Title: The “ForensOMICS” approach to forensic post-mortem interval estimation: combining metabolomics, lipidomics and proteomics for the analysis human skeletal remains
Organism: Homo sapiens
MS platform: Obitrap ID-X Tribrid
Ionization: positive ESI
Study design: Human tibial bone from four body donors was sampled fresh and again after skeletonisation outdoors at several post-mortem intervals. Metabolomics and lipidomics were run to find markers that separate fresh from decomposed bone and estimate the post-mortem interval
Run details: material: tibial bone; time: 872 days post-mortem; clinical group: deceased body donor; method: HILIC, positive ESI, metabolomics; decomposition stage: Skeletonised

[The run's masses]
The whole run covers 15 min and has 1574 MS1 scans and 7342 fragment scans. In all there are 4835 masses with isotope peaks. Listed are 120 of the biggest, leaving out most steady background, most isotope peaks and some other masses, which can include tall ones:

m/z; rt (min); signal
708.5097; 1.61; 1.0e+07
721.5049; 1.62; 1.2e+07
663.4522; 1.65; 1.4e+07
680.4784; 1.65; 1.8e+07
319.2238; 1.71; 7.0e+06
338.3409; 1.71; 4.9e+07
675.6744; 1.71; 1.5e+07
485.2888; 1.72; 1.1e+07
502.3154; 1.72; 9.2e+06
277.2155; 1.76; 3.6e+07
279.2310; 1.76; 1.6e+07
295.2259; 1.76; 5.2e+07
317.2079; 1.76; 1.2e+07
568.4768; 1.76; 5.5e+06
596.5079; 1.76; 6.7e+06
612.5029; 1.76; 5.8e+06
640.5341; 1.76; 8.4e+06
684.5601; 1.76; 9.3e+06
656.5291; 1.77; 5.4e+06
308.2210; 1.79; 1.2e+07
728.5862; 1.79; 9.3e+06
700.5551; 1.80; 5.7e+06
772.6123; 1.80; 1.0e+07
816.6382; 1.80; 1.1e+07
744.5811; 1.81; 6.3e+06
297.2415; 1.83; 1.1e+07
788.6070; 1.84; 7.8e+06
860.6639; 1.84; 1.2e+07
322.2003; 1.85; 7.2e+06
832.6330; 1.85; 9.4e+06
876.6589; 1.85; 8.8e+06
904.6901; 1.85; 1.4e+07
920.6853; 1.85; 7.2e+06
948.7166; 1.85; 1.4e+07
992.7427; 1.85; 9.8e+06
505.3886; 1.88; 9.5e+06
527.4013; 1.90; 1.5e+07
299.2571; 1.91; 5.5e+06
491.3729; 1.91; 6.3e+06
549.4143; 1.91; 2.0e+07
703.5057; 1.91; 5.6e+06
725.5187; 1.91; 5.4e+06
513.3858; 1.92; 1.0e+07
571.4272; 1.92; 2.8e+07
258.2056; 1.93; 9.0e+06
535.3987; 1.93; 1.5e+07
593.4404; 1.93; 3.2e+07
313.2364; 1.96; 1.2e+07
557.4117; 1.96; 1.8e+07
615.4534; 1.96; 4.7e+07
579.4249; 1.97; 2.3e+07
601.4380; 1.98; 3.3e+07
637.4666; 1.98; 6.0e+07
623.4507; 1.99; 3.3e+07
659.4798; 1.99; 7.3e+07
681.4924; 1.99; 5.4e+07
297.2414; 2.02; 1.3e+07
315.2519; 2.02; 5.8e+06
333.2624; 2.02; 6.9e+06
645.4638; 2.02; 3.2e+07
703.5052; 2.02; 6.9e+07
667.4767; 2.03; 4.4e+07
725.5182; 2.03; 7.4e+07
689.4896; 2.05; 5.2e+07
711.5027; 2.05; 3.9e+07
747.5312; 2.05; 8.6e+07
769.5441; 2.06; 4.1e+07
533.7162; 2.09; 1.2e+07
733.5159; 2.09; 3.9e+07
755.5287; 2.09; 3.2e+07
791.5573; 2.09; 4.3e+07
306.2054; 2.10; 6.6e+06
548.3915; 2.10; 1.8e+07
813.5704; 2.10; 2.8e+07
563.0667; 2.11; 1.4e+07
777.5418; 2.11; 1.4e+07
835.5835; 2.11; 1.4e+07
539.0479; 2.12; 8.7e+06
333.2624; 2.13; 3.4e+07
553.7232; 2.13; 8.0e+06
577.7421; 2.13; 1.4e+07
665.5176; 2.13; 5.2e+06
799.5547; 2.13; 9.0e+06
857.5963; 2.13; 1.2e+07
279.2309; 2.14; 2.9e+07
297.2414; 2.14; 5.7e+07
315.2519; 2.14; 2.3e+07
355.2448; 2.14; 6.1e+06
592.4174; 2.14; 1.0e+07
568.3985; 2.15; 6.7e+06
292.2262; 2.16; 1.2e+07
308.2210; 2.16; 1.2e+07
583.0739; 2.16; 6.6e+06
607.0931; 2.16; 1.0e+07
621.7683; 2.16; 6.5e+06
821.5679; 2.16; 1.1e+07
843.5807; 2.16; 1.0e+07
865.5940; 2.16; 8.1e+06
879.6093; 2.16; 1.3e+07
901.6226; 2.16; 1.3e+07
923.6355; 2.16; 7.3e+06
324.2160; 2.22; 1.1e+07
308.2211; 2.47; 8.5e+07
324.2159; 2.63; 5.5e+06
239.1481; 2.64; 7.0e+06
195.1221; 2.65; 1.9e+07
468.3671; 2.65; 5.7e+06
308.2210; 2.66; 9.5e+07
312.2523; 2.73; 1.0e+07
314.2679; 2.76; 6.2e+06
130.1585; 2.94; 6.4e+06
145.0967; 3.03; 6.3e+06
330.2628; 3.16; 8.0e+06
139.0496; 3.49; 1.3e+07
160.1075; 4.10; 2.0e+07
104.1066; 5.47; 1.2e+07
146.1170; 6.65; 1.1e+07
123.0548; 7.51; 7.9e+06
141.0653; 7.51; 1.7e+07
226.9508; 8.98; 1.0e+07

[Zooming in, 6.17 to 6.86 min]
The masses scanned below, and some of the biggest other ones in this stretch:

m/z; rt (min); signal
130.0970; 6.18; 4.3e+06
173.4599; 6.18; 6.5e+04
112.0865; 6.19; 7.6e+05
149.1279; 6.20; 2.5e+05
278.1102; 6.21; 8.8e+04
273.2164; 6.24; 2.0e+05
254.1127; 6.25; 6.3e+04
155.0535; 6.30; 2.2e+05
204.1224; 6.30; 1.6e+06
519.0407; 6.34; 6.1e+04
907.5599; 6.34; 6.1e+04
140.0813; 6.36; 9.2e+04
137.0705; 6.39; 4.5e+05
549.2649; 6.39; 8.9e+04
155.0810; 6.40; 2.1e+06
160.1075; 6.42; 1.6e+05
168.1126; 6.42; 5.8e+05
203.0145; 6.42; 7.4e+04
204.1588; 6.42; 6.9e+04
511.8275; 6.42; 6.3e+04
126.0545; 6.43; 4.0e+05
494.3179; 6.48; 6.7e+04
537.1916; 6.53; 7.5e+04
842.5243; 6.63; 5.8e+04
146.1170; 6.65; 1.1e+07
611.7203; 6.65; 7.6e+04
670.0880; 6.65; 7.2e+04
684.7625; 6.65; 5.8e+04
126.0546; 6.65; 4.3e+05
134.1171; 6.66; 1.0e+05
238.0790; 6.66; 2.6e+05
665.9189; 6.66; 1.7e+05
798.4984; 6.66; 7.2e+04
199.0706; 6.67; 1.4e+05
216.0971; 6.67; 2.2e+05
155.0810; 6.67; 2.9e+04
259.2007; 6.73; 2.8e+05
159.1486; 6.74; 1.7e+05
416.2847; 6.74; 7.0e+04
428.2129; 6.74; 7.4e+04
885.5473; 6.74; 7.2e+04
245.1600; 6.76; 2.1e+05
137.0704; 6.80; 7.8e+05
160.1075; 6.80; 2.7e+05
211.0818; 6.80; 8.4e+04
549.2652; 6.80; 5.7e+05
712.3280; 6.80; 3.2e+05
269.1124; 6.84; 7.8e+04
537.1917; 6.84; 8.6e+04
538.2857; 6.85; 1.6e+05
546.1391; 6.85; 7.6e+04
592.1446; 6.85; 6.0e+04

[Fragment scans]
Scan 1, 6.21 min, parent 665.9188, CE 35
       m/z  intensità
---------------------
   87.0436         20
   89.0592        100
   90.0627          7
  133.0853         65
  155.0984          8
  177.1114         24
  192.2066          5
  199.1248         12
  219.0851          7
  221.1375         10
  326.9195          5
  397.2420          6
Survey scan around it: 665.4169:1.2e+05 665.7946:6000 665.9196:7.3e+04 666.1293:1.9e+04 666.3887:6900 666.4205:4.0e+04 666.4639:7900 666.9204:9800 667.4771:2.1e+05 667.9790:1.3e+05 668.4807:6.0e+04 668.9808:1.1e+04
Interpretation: Unknown. The spectrum may be mixed.

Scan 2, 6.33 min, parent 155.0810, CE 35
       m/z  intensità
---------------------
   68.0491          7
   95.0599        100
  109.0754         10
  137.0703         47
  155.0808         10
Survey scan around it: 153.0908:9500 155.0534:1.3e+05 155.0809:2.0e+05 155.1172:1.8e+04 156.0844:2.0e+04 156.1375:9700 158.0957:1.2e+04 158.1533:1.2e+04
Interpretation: Likely formula C7H10N2O2 ([M+H]+, ion C7H11N2O2+). (p = 1.00).
Structure candidates for C7H10N2O2 [M+H]+, most likely first:
- 3-(1-methylimidazol-4-yl)propanoic acid, Cn1cnc(CCC(=O)O)c1, p=0.23
- something else, p=0.77
Peak formulas, by exact mass:
- 68.0491 = C4H6N+ (loss of C3H5NO2)
- 95.0599 = C5H7N2+ (loss of C2H4O2)
- 109.0754 = C6H9N2+ (loss of CH2O2)
- 137.0703 = C7H9N2O+ (loss of H2O)
- 155.0808 = precursor

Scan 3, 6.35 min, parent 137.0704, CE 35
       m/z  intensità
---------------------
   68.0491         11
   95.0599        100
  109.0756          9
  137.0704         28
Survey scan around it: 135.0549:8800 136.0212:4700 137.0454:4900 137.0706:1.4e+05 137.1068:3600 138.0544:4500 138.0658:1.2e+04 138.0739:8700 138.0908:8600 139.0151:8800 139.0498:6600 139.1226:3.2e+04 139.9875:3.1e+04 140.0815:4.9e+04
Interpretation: Appears at about the same time as scan 2, and the two masses fit one molecule, C7H10N2O2, as [M+H]+ there and [M+H-H2O]+ here. The ion is then C7H9N2O+.
Peak formulas, by exact mass:
- 68.0491 = C4H6N+ (loss of C3H3NO)
- 95.0599 = C5H7N2+ (loss of C2H2O)
- 109.0756 = C6H9N2+ (loss of CO)
- 137.0704 = precursor

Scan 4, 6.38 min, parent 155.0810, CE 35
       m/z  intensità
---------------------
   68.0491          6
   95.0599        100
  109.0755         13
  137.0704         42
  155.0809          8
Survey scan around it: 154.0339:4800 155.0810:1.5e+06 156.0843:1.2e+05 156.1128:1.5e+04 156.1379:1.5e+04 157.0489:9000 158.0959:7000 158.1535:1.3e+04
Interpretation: Likely formula C7H10N2O2 ([M+H]+, ion C7H11N2O2+). (p = 1.00).
Structure candidates for C7H10N2O2 [M+H]+, most likely first:
- 3-(1-methylimidazol-4-yl)propanoic acid, Cn1cnc(CCC(=O)O)c1, p=0.23
- something else, p=0.77
Peak formulas, by exact mass:
- 68.0491 = C4H6N+ (loss of C3H5NO2)
- 95.0599 = C5H7N2+ (loss of C2H4O2)
- 109.0755 = C6H9N2+ (loss of CH2O2)
- 137.0704 = C7H9N2O+ (loss of H2O)
- 155.0809 = precursor

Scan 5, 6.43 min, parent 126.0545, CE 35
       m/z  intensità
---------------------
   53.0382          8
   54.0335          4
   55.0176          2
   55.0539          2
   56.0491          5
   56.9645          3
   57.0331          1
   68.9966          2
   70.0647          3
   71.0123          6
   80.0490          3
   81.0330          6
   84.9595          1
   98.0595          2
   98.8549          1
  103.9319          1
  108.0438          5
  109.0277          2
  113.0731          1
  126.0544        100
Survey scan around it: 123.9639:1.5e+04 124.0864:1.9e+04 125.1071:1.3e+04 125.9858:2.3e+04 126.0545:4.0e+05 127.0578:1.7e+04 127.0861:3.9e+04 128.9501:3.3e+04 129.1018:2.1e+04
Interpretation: Likely formula C6H7NO2 ([M+H]+, ion C6H8NO2+). (p = 0.98).
Structure candidates for C6H7NO2 [M+H]+, most likely first:
- 2-methyl-4H-1,4-oxazepin-5-one, CC1=CNC(=O)C=CO1, p=0.06
- Cc1occc(=O)c1N (in silico), p=0.04
- Cc1c(N)occc1=O (in silico), p=0.03
- something else, p=0.87
Peak formulas, by exact mass:
- 53.0382 = C4H5+ (loss of C2H3NO2)
- 54.0335 = C3H4N+ (loss of C3H4O2)
- 55.0176 = C3H3O+ (loss of C3H5NO)
- 55.0539 = C4H7+ (loss of C2HNO2)
- 56.0491 = C3H6N+ (loss of C3H2O2)
- 57.0331 = C3H5O+ (loss of C3H3NO)
- 68.9966 = C3HO2+ (loss of C3H7N)
- 70.0647 = C4H8N+ (loss of C2O2)
- 71.0123 = C3H3O2+ (loss of C3H5N)
- 80.0490 = C5H6N+ (loss of CH2O2)
- 81.0330 = C5H5O+ (loss of CH3NO)
- 98.0595 = C5H8NO+ (loss of CO)
- 108.0438 = C6H6NO+ (loss of H2O)
- 109.0277 = C6H5O2+ (loss of NH3)
- 126.0544 = precursor

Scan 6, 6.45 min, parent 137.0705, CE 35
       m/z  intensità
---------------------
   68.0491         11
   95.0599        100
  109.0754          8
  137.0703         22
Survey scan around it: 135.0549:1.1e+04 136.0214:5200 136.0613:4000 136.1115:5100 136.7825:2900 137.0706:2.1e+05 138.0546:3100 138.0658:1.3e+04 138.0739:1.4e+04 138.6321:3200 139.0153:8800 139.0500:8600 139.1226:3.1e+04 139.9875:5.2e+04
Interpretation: Comes out with scan 2, and together they fit one molecule, C7H10N2O2, as [M+H]+ there and [M+H-H2O]+ here. That would make the ion C7H9N2O+.
Peak formulas, by exact mass:
- 68.0491 = C4H6N+ (loss of C3H3NO)
- 95.0599 = C5H7N2+ (loss of C2H2O)
- 109.0754 = C6H9N2+ (loss of CO)
- 137.0703 = precursor

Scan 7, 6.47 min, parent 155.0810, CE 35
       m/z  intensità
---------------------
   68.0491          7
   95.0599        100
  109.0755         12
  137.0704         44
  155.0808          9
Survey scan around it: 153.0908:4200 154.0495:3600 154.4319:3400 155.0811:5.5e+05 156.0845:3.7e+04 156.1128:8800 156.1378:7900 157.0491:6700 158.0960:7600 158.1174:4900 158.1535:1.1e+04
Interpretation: Likely formula C7H10N2O2 ([M+H]+, ion C7H11N2O2+). (p = 1.00).
Structure candidates for C7H10N2O2 [M+H]+, most likely first:
- 3-(1-methylimidazol-4-yl)propanoic acid, Cn1cnc(CCC(=O)O)c1, p=0.23
- something else, p=0.77
Peak formulas, by exact mass:
- 68.0491 = C4H6N+ (loss of C3H5NO2)
- 95.0599 = C5H7N2+ (loss of C2H4O2)
- 109.0755 = C6H9N2+ (loss of CH2O2)
- 137.0704 = C7H9N2O+ (loss of H2O)
- 155.0808 = precursor

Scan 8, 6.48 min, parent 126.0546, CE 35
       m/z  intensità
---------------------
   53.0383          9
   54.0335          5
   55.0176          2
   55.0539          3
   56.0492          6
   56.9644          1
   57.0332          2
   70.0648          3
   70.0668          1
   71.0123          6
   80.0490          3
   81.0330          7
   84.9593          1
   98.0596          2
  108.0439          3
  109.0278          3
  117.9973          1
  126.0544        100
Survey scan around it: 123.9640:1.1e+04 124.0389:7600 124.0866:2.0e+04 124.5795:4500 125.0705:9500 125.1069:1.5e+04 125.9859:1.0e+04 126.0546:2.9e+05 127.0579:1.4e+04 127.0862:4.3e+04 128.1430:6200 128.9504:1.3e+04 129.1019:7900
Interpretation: Likely formula C6H7NO2 ([M+H]+, ion C6H8NO2+). (p = 0.99).
Structure candidates for C6H7NO2 [M+H]+, most likely first:
- 2-methyl-4H-1,4-oxazepin-5-one, CC1=CNC(=O)C=CO1, p=0.06
- Cc1occc(=O)c1N (in silico), p=0.04
- Cc1c(N)occc1=O (in silico), p=0.03
- something else, p=0.87
Peak formulas, by exact mass:
- 53.0383 = C4H5+ (loss of C2H3NO2)
- 54.0335 = C3H4N+ (loss of C3H4O2)
- 55.0176 = C3H3O+ (loss of C3H5NO)
- 55.0539 = C4H7+ (loss of C2HNO2)
- 56.0492 = C3H6N+ (loss of C3H2O2)
- 57.0332 = C3H5O+ (loss of C3H3NO)
- 70.0648 = C4H8N+ (loss of C2O2)
- 71.0123 = C3H3O2+ (loss of C3H5N)
- 80.0490 = C5H6N+ (loss of CH2O2)
- 81.0330 = C5H5O+ (loss of CH3NO)
- 98.0596 = C5H8NO+ (loss of CO)
- 108.0439 = C6H6NO+ (loss of H2O)
- 109.0278 = C6H5O2+ (loss of NH3)
- 126.0544 = precursor

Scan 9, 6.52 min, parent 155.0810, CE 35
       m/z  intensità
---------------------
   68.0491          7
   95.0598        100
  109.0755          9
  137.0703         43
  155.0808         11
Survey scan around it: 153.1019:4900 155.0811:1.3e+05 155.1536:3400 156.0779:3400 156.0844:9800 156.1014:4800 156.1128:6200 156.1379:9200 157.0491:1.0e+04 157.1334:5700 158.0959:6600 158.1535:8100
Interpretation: Likely formula C7H10N2O2 ([M+H]+, ion C7H11N2O2+). (p = 1.00).
Structure candidates for C7H10N2O2 [M+H]+, most likely first:
- 3-(1-methylimidazol-4-yl)propanoic acid, Cn1cnc(CCC(=O)O)c1, p=0.23
- something else, p=0.77
Peak formulas, by exact mass:
- 68.0491 = C4H6N+ (loss of C3H5NO2)
- 95.0598 = C5H7N2+ (loss of C2H4O2)
- 109.0755 = C6H9N2+ (loss of CH2O2)
- 137.0703 = C7H9N2O+ (loss of H2O)
- 155.0808 = precursor

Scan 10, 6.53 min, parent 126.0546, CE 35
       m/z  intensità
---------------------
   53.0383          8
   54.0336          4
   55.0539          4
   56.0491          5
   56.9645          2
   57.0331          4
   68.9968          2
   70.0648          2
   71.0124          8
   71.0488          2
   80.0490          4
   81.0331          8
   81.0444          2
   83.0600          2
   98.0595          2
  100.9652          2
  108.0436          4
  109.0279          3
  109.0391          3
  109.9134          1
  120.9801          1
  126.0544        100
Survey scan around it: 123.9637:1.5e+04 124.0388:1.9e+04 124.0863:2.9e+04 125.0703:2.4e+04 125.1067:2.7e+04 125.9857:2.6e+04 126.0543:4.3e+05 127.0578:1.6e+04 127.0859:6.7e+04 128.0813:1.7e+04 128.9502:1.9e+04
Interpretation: Likely formula C6H7NO2 ([M+H]+, ion C6H8NO2+). (p = 0.96).
Structure candidates for C6H7NO2 [M+H]+, most likely first:
- 2-methyl-4H-1,4-oxazepin-5-one, CC1=CNC(=O)C=CO1, p=0.06
- Cc1occc(=O)c1N (in silico), p=0.04
- Cc1c(N)occc1=O (in silico), p=0.03
- something else, p=0.87
Peak formulas, by exact mass:
- 53.0383 = C4H5+ (loss of C2H3NO2)
- 54.0336 = C3H4N+ (loss of C3H4O2)
- 55.0539 = C4H7+ (loss of C2HNO2)
- 56.0491 = C3H6N+ (loss of C3H2O2)
- 57.0331 = C3H5O+ (loss of C3H3NO)
- 68.9968 = C3HO2+ (loss of C3H7N)
- 70.0648 = C4H8N+ (loss of C2O2)
- 71.0124 = C3H3O2+ (loss of C3H5N)
- 71.0488 = C4H7O+ (loss of C2HNO)
- 80.0490 = C5H6N+ (loss of CH2O2)
- 81.0331 = C5H5O+ (loss of CH3NO)
- 98.0595 = C5H8NO+ (loss of CO)
- 108.0436 = C6H6NO+ (loss of H2O)
- 109.0279 = C6H5O2+ (loss of NH3)
- 126.0544 = precursor

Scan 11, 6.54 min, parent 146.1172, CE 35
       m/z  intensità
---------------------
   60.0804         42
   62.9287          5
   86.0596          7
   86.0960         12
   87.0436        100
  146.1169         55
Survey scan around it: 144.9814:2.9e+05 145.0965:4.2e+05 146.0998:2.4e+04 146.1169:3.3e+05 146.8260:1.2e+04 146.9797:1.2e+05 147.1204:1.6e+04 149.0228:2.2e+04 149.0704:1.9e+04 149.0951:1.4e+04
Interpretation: Composition C7H16NO2+; not identified further. (p = 1.00).
Peak formulas, by exact mass:
- 60.0804 = C3H10N+ (loss of C4H6O2)
- 86.0596 = C4H8NO+ (loss of C3H8O)
- 86.0960 = C5H12N+ (loss of C2H4O2)
- 87.0436 = C4H7O2+ (loss of C3H9N)
- 146.1169 = precursor

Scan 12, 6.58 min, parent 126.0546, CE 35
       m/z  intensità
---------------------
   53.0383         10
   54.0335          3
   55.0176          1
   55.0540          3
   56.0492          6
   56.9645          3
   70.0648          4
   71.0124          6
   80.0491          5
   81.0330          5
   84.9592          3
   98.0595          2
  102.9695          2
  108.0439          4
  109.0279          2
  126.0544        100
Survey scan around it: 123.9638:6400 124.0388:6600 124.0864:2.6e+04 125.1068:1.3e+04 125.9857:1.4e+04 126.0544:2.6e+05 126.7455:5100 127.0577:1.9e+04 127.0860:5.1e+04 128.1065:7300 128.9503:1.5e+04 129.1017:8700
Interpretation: Likely formula C6H7NO2 ([M+H]+, ion C6H8NO2+). (p = 0.98).
Structure candidates for C6H7NO2 [M+H]+, most likely first:
- 2-methyl-4H-1,4-oxazepin-5-one, CC1=CNC(=O)C=CO1, p=0.06
- Cc1occc(=O)c1N (in silico), p=0.04
- Cc1c(N)occc1=O (in silico), p=0.03
- something else, p=0.87
Peak formulas, by exact mass:
- 53.0383 = C4H5+ (loss of C2H3NO2)
- 54.0335 = C3H4N+ (loss of C3H4O2)
- 55.0176 = C3H3O+ (loss of C3H5NO)
- 55.0540 = C4H7+ (loss of C2HNO2)
- 56.0492 = C3H6N+ (loss of C3H2O2)
- 70.0648 = C4H8N+ (loss of C2O2)
- 71.0124 = C3H3O2+ (loss of C3H5N)
- 80.0491 = C5H6N+ (loss of CH2O2)
- 81.0330 = C5H5O+ (loss of CH3NO)
- 98.0595 = C5H8NO+ (loss of CO)
- 108.0439 = C6H6NO+ (loss of H2O)
- 109.0279 = C6H5O2+ (loss of NH3)
- 126.0544 = precursor

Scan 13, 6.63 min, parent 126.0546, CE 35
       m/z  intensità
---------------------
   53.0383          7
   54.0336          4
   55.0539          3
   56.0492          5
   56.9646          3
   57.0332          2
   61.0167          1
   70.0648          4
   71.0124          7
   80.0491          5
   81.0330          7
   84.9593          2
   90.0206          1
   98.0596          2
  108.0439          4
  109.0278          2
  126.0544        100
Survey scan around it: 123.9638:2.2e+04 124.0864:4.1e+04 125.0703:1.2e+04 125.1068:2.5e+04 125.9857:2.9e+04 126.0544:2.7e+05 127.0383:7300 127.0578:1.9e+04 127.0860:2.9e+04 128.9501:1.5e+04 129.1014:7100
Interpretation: Likely formula C6H7NO2 ([M+H]+, ion C6H8NO2+). (p = 0.98).
Structure candidates for C6H7NO2 [M+H]+, most likely first:
- 2-methyl-4H-1,4-oxazepin-5-one, CC1=CNC(=O)C=CO1, p=0.06
- Cc1occc(=O)c1N (in silico), p=0.04
- Cc1c(N)occc1=O (in silico), p=0.03
- something else, p=0.87
Peak formulas, by exact mass:
- 53.0383 = C4H5+ (loss of C2H3NO2)
- 54.0336 = C3H4N+ (loss of C3H4O2)
- 55.0539 = C4H7+ (loss of C2HNO2)
- 56.0492 = C3H6N+ (loss of C3H2O2)
- 57.0332 = C3H5O+ (loss of C3H3NO)
- 70.0648 = C4H8N+ (loss of C2O2)
- 71.0124 = C3H3O2+ (loss of C3H5N)
- 80.0491 = C5H6N+ (loss of CH2O2)
- 81.0330 = C5H5O+ (loss of CH3NO)
- 98.0596 = C5H8NO+ (loss of CO)
- 108.0439 = C6H6NO+ (loss of H2O)
- 109.0278 = C6H5O2+ (loss of NH3)
- 126.0544 = precursor

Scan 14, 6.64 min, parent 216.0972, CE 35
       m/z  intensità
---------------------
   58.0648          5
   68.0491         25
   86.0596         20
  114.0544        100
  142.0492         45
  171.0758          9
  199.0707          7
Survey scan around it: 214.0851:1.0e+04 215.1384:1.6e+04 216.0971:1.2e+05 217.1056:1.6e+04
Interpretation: Likely formula C8H13N3O4 ([M+H]+, ion C8H14N3O4+). (p = 0.99).
Structure candidates for C8H13N3O4 [M+H]+, most likely first:
- NC(=O)CNC(=O)C1CC(O)CN1C=O (in silico), p=0.12
- NC(=O)CNC(=O)CN1CC(O)CC1=O, p=0.04
- something else, p=0.84
Peak formulas, by exact mass:
- 58.0648 = C3H8N+
- 68.0491 = C4H6N+
- 86.0596 = C4H8NO+
- 114.0544 = C5H8NO2+
- 142.0492 = C6H8NO3+ (loss of C2H6N2O)
- 171.0758 = C7H11N2O3+ (loss of CH3NO)
- 199.0707 = C8H11N2O4+ (loss of NH3)

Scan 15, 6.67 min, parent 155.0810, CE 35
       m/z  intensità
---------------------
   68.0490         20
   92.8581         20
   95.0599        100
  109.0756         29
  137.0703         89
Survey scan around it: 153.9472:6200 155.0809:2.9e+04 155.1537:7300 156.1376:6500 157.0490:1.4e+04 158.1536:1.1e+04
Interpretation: Likely formula C7H10N2O2 ([M+H]+, ion C7H11N2O2+). (p = 0.99).
Structure candidates for C7H10N2O2 [M+H]+, most likely first:
- 3-(1-methylimidazol-4-yl)propanoic acid, Cn1cnc(CCC(=O)O)c1, p=0.23
- something else, p=0.77
Peak formulas, by exact mass:
- 68.0490 = C4H6N+ (loss of C3H5NO2)
- 95.0599 = C5H7N2+ (loss of C2H4O2)
- 109.0756 = C6H9N2+ (loss of CH2O2)
- 137.0703 = C7H9N2O+ (loss of H2O)

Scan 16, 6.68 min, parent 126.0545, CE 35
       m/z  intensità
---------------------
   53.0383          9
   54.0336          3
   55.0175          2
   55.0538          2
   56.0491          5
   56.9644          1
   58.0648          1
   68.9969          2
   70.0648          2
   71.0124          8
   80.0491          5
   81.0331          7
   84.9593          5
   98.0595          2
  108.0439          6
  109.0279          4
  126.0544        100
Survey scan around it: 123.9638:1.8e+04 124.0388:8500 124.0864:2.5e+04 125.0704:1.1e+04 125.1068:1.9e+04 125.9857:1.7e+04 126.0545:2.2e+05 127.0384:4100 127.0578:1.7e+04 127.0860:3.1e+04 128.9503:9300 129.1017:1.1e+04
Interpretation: Likely formula C6H7NO2 ([M+H]+, ion C6H8NO2+). (p = 0.98).
Structure candidates for C6H7NO2 [M+H]+, most likely first:
- 2-methyl-4H-1,4-oxazepin-5-one, CC1=CNC(=O)C=CO1, p=0.06
- Cc1occc(=O)c1N (in silico), p=0.04
- Cc1c(N)occc1=O (in silico), p=0.03
- something else, p=0.87
Peak formulas, by exact mass:
- 53.0383 = C4H5+ (loss of C2H3NO2)
- 54.0336 = C3H4N+ (loss of C3H4O2)
- 55.0175 = C3H3O+ (loss of C3H5NO)
- 55.0538 = C4H7+ (loss of C2HNO2)
- 56.0491 = C3H6N+ (loss of C3H2O2)
- 68.9969 = C3HO2+ (loss of C3H7N)
- 70.0648 = C4H8N+ (loss of C2O2)
- 71.0124 = C3H3O2+ (loss of C3H5N)
- 80.0491 = C5H6N+ (loss of CH2O2)
- 81.0331 = C5H5O+ (loss of CH3NO)
- 98.0595 = C5H8NO+ (loss of CO)
- 108.0439 = C6H6NO+ (loss of H2O)
- 109.0279 = C6H5O2+ (loss of NH3)
- 126.0544 = precursor

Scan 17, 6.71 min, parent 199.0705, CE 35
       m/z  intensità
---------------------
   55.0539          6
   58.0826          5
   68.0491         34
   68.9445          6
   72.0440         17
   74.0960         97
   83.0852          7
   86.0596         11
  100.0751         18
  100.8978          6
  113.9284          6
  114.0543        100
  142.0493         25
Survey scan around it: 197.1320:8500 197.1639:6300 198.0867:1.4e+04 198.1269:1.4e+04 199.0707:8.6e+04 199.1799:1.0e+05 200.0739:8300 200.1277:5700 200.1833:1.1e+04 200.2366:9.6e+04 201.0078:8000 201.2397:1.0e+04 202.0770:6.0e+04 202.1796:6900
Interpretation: Comes out with scan 14, and together they fit one molecule, C8H13N3O4, as [M+H]+ there and [M+H-NH3]+ here. The ion is then C8H11N2O4+.
Peak formulas, by exact mass:
- 55.0539 = C4H7+
- 68.0491 = C4H6N+
- 72.0440 = C3H6NO+
- 83.0852 = C6H11+
- 86.0596 = C4H8NO+
- 100.0751 = C5H10NO+ (loss of C3HNO3)
- 114.0543 = C5H8NO2+ (loss of C3H3NO2)
- 142.0493 = C6H8NO3+ (loss of C2H3NO)

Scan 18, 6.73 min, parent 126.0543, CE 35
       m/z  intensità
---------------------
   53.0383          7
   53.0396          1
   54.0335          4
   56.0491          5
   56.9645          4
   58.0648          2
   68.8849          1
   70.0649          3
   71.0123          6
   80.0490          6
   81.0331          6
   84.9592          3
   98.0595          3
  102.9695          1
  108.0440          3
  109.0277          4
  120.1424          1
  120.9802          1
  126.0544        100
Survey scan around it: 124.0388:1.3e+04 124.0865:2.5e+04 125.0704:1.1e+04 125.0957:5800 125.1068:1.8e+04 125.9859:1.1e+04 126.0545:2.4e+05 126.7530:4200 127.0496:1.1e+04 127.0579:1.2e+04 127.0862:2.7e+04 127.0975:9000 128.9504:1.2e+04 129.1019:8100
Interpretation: Likely formula C6H7NO2 ([M+H]+, ion C6H8NO2+). (p = 0.75).
Structure candidates for C6H7NO2 [M+H]+, most likely first:
- 2-methyl-4H-1,4-oxazepin-5-one, CC1=CNC(=O)C=CO1, p=0.05
- 5-hydroxy-2-methyl-3H-pyridin-4-one, CC1=NC=C(O)C(=O)C1, p=0.04
- 5-hydroxy-6-methyl-3H-pyridin-4-one, CC1=C(O)C(=O)CC=N1, p=0.03
- something else, p=0.88
Peak formulas, by exact mass:
- 53.0383 = C4H5+ (loss of C2H3NO2)
- 54.0335 = C3H4N+ (loss of C3H4O2)
- 56.0491 = C3H6N+ (loss of C3H2O2)
- 70.0649 = C4H8N+ (loss of C2O2)
- 71.0123 = C3H3O2+ (loss of C3H5N)
- 80.0490 = C5H6N+ (loss of CH2O2)
- 81.0331 = C5H5O+ (loss of CH3NO)
- 98.0595 = C5H8NO+ (loss of CO)
- 108.0440 = C6H6NO+ (loss of H2O)
- 109.0277 = C6H5O2+ (loss of NH3)
- 126.0544 = precursor

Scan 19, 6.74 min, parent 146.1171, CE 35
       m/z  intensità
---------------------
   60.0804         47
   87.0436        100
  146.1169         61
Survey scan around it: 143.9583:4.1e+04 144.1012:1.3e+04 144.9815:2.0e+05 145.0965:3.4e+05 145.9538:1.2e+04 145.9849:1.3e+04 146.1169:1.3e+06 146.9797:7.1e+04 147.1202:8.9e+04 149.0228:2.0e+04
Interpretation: Composition C7H16NO2+; not identified further. (p = 1.00).
Peak formulas, by exact mass:
- 60.0804 = C3H10N+ (loss of C4H6O2)
- 87.0436 = C4H7O2+ (loss of C3H9N)
- 146.1169 = precursor

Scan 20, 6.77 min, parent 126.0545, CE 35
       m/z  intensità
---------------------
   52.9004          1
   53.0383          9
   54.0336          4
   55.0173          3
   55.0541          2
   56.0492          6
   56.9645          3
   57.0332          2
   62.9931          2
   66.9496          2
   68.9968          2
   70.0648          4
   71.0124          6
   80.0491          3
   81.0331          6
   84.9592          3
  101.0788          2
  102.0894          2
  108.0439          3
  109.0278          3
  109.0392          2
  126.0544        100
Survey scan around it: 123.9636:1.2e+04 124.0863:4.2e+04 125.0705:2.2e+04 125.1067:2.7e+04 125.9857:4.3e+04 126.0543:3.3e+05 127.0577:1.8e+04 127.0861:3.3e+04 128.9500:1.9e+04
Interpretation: Likely formula C6H7NO2 ([M+H]+, ion C6H8NO2+). (p = 0.96).
Structure candidates for C6H7NO2 [M+H]+, most likely first:
- 2-methyl-4H-1,4-oxazepin-5-one, CC1=CNC(=O)C=CO1, p=0.06
- Cc1occc(=O)c1N (in silico), p=0.04
- Cc1c(N)occc1=O (in silico), p=0.03
- something else, p=0.87
Peak formulas, by exact mass:
- 53.0383 = C4H5+ (loss of C2H3NO2)
- 54.0336 = C3H4N+ (loss of C3H4O2)
- 55.0173 = C3H3O+ (loss of C3H5NO)
- 55.0541 = C4H7+ (loss of C2HNO2)
- 56.0492 = C3H6N+ (loss of C3H2O2)
- 57.0332 = C3H5O+ (loss of C3H3NO)
- 68.9968 = C3HO2+ (loss of C3H7N)
- 70.0648 = C4H8N+ (loss of C2O2)
- 71.0124 = C3H3O2+ (loss of C3H5N)
- 80.0491 = C5H6N+ (loss of CH2O2)
- 81.0331 = C5H5O+ (loss of CH3NO)
- 108.0439 = C6H6NO+ (loss of H2O)
- 109.0278 = C6H5O2+ (loss of NH3)
- 126.0544 = precursor

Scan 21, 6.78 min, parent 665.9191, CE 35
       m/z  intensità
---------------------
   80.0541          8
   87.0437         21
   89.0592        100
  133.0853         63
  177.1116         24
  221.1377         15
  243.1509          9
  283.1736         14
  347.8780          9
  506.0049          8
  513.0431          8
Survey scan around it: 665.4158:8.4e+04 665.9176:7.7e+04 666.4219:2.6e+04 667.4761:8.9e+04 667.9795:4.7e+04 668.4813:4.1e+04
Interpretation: Unknown. The spectrum may be mixed.

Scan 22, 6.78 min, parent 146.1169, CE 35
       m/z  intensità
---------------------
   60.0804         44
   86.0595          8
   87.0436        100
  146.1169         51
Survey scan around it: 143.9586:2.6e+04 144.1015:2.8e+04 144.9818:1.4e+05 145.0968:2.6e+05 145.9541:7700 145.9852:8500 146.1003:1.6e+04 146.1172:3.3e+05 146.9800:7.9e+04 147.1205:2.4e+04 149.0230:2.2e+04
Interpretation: Composition C7H16NO2+; not identified further. (p = 1.00).
Peak formulas, by exact mass:
- 60.0804 = C3H10N+ (loss of C4H6O2)
- 86.0595 = C4H8NO+ (loss of C3H8O)
- 87.0436 = C4H7O2+ (loss of C3H9N)
- 146.1169 = precursor

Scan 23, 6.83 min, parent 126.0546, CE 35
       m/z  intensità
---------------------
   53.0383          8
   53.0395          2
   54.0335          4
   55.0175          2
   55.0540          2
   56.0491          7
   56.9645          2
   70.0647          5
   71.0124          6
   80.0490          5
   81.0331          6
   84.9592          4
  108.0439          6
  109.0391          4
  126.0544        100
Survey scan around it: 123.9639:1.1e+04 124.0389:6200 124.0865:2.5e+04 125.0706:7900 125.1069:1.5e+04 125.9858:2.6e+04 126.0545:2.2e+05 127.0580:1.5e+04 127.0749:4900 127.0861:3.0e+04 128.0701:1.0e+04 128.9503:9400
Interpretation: Likely formula C6H7NO2 ([M+H]+, ion C6H8NO2+). (p = 0.95).
Structure candidates for C6H7NO2 [M+H]+, most likely first:
- 2-methyl-4H-1,4-oxazepin-5-one, CC1=CNC(=O)C=CO1, p=0.05
- Cc1c[nH]c(=O)cc1O, p=0.04
- 4-hydroxy-3-methyl-1H-pyridin-2-one, Cc1c(O)cc[nH]c1=O, p=0.03
- something else, p=0.88
Peak formulas, by exact mass:
- 53.0383 = C4H5+ (loss of C2H3NO2)
- 54.0335 = C3H4N+ (loss of C3H4O2)
- 55.0175 = C3H3O+ (loss of C3H5NO)
- 55.0540 = C4H7+ (loss of C2HNO2)
- 56.0491 = C3H6N+ (loss of C3H2O2)
- 70.0647 = C4H8N+ (loss of C2O2)
- 71.0124 = C3H3O2+ (loss of C3H5N)
- 80.0490 = C5H6N+ (loss of CH2O2)
- 81.0331 = C5H5O+ (loss of CH3NO)
- 108.0439 = C6H6NO+ (loss of H2O)
- 126.0544 = precursor

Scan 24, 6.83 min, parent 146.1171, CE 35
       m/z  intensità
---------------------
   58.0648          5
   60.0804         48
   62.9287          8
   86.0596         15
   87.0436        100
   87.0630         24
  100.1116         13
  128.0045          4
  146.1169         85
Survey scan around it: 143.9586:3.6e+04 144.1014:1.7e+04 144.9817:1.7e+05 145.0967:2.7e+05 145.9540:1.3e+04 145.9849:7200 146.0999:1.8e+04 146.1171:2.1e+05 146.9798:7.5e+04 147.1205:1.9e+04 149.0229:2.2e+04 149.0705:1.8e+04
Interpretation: Composition C7H16NO2+; not identified further. (p = 1.00).
Peak formulas, by exact mass:
- 58.0648 = C3H8N+ (loss of C4H8O2)
- 60.0804 = C3H10N+ (loss of C4H6O2)
- 86.0596 = C4H8NO+ (loss of C3H8O)
- 87.0436 = C4H7O2+ (loss of C3H9N)
- 100.1116 = C6H14N+ (loss of CH2O2)
- 146.1169 = precursor

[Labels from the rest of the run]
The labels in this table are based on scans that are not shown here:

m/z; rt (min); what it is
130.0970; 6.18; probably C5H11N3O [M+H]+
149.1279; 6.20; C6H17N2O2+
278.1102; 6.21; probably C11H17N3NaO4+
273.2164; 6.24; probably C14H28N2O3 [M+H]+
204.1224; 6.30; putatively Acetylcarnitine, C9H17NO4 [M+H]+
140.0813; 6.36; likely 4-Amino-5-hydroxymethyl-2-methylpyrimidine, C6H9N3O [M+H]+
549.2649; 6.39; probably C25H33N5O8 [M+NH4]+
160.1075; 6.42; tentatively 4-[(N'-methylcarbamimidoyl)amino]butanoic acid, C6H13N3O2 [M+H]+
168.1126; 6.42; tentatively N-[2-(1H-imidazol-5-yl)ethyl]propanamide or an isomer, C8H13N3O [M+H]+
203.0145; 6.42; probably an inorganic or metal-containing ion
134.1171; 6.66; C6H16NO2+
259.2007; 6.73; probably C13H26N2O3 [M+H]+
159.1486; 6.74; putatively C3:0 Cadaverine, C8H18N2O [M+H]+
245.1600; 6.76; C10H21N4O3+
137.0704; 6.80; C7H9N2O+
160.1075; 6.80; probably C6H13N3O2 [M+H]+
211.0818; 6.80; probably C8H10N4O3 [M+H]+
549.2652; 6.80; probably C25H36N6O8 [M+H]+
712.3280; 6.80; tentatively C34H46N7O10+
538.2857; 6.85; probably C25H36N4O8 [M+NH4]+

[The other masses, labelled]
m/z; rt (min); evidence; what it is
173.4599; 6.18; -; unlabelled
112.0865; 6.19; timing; probably [M+H-H2O]+ of the molecule that gives 130.0970 (C5H11N3O)
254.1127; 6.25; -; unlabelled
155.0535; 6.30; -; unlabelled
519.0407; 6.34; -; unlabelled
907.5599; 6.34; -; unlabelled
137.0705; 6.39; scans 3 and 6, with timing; probably [M+H-H2O]+ of the molecule that gives 155.0810 (C7H10N2O2)
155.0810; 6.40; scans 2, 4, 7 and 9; probably C7H10N2O2 [M+H]+
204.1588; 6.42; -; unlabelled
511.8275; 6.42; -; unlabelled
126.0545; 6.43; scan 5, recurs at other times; probably C6H7NO2 [M+H]+ (perhaps background, or a peak's tail)
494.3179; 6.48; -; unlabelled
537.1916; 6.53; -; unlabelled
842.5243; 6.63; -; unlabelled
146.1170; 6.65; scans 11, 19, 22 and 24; C7H16NO2+
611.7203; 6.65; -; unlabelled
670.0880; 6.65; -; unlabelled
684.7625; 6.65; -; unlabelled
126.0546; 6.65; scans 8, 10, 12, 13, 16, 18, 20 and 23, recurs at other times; probably C6H7NO2 [M+H]+ (perhaps background, or a peak's tail)
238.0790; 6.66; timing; probably [M+Na]+ of the molecule that gives 216.0971 (C8H13N3O4)
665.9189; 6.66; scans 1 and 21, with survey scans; probably an isotope peak of 665.4172
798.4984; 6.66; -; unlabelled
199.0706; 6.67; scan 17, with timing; probably [M+H-NH3]+ of the molecule that gives 216.0971 (C8H13N3O4)
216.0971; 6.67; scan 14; probably C8H13N3O4 [M+H]+
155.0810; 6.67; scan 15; probably C7H10N2O2 [M+H]+
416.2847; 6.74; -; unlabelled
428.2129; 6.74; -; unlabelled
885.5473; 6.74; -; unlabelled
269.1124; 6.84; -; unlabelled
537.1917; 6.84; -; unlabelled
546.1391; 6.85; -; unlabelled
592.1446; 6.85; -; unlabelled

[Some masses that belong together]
- At 6.18 min, 2 masses probably come from one molecule, C5H11N3O: 130.0970 [M+H]+ and 112.0865 [M+H-H2O]+.
- At 6.40 min, 2 masses probably come from one molecule, C7H10N2O2: 155.0810 [M+H]+ and 137.0705 [M+H-H2O]+.
- At 6.67 min, 3 masses probably come from one molecule, C8H13N3O4: 216.0971 [M+H]+, 238.0790 [M+Na]+ and 199.0706 [M+H-NH3]+.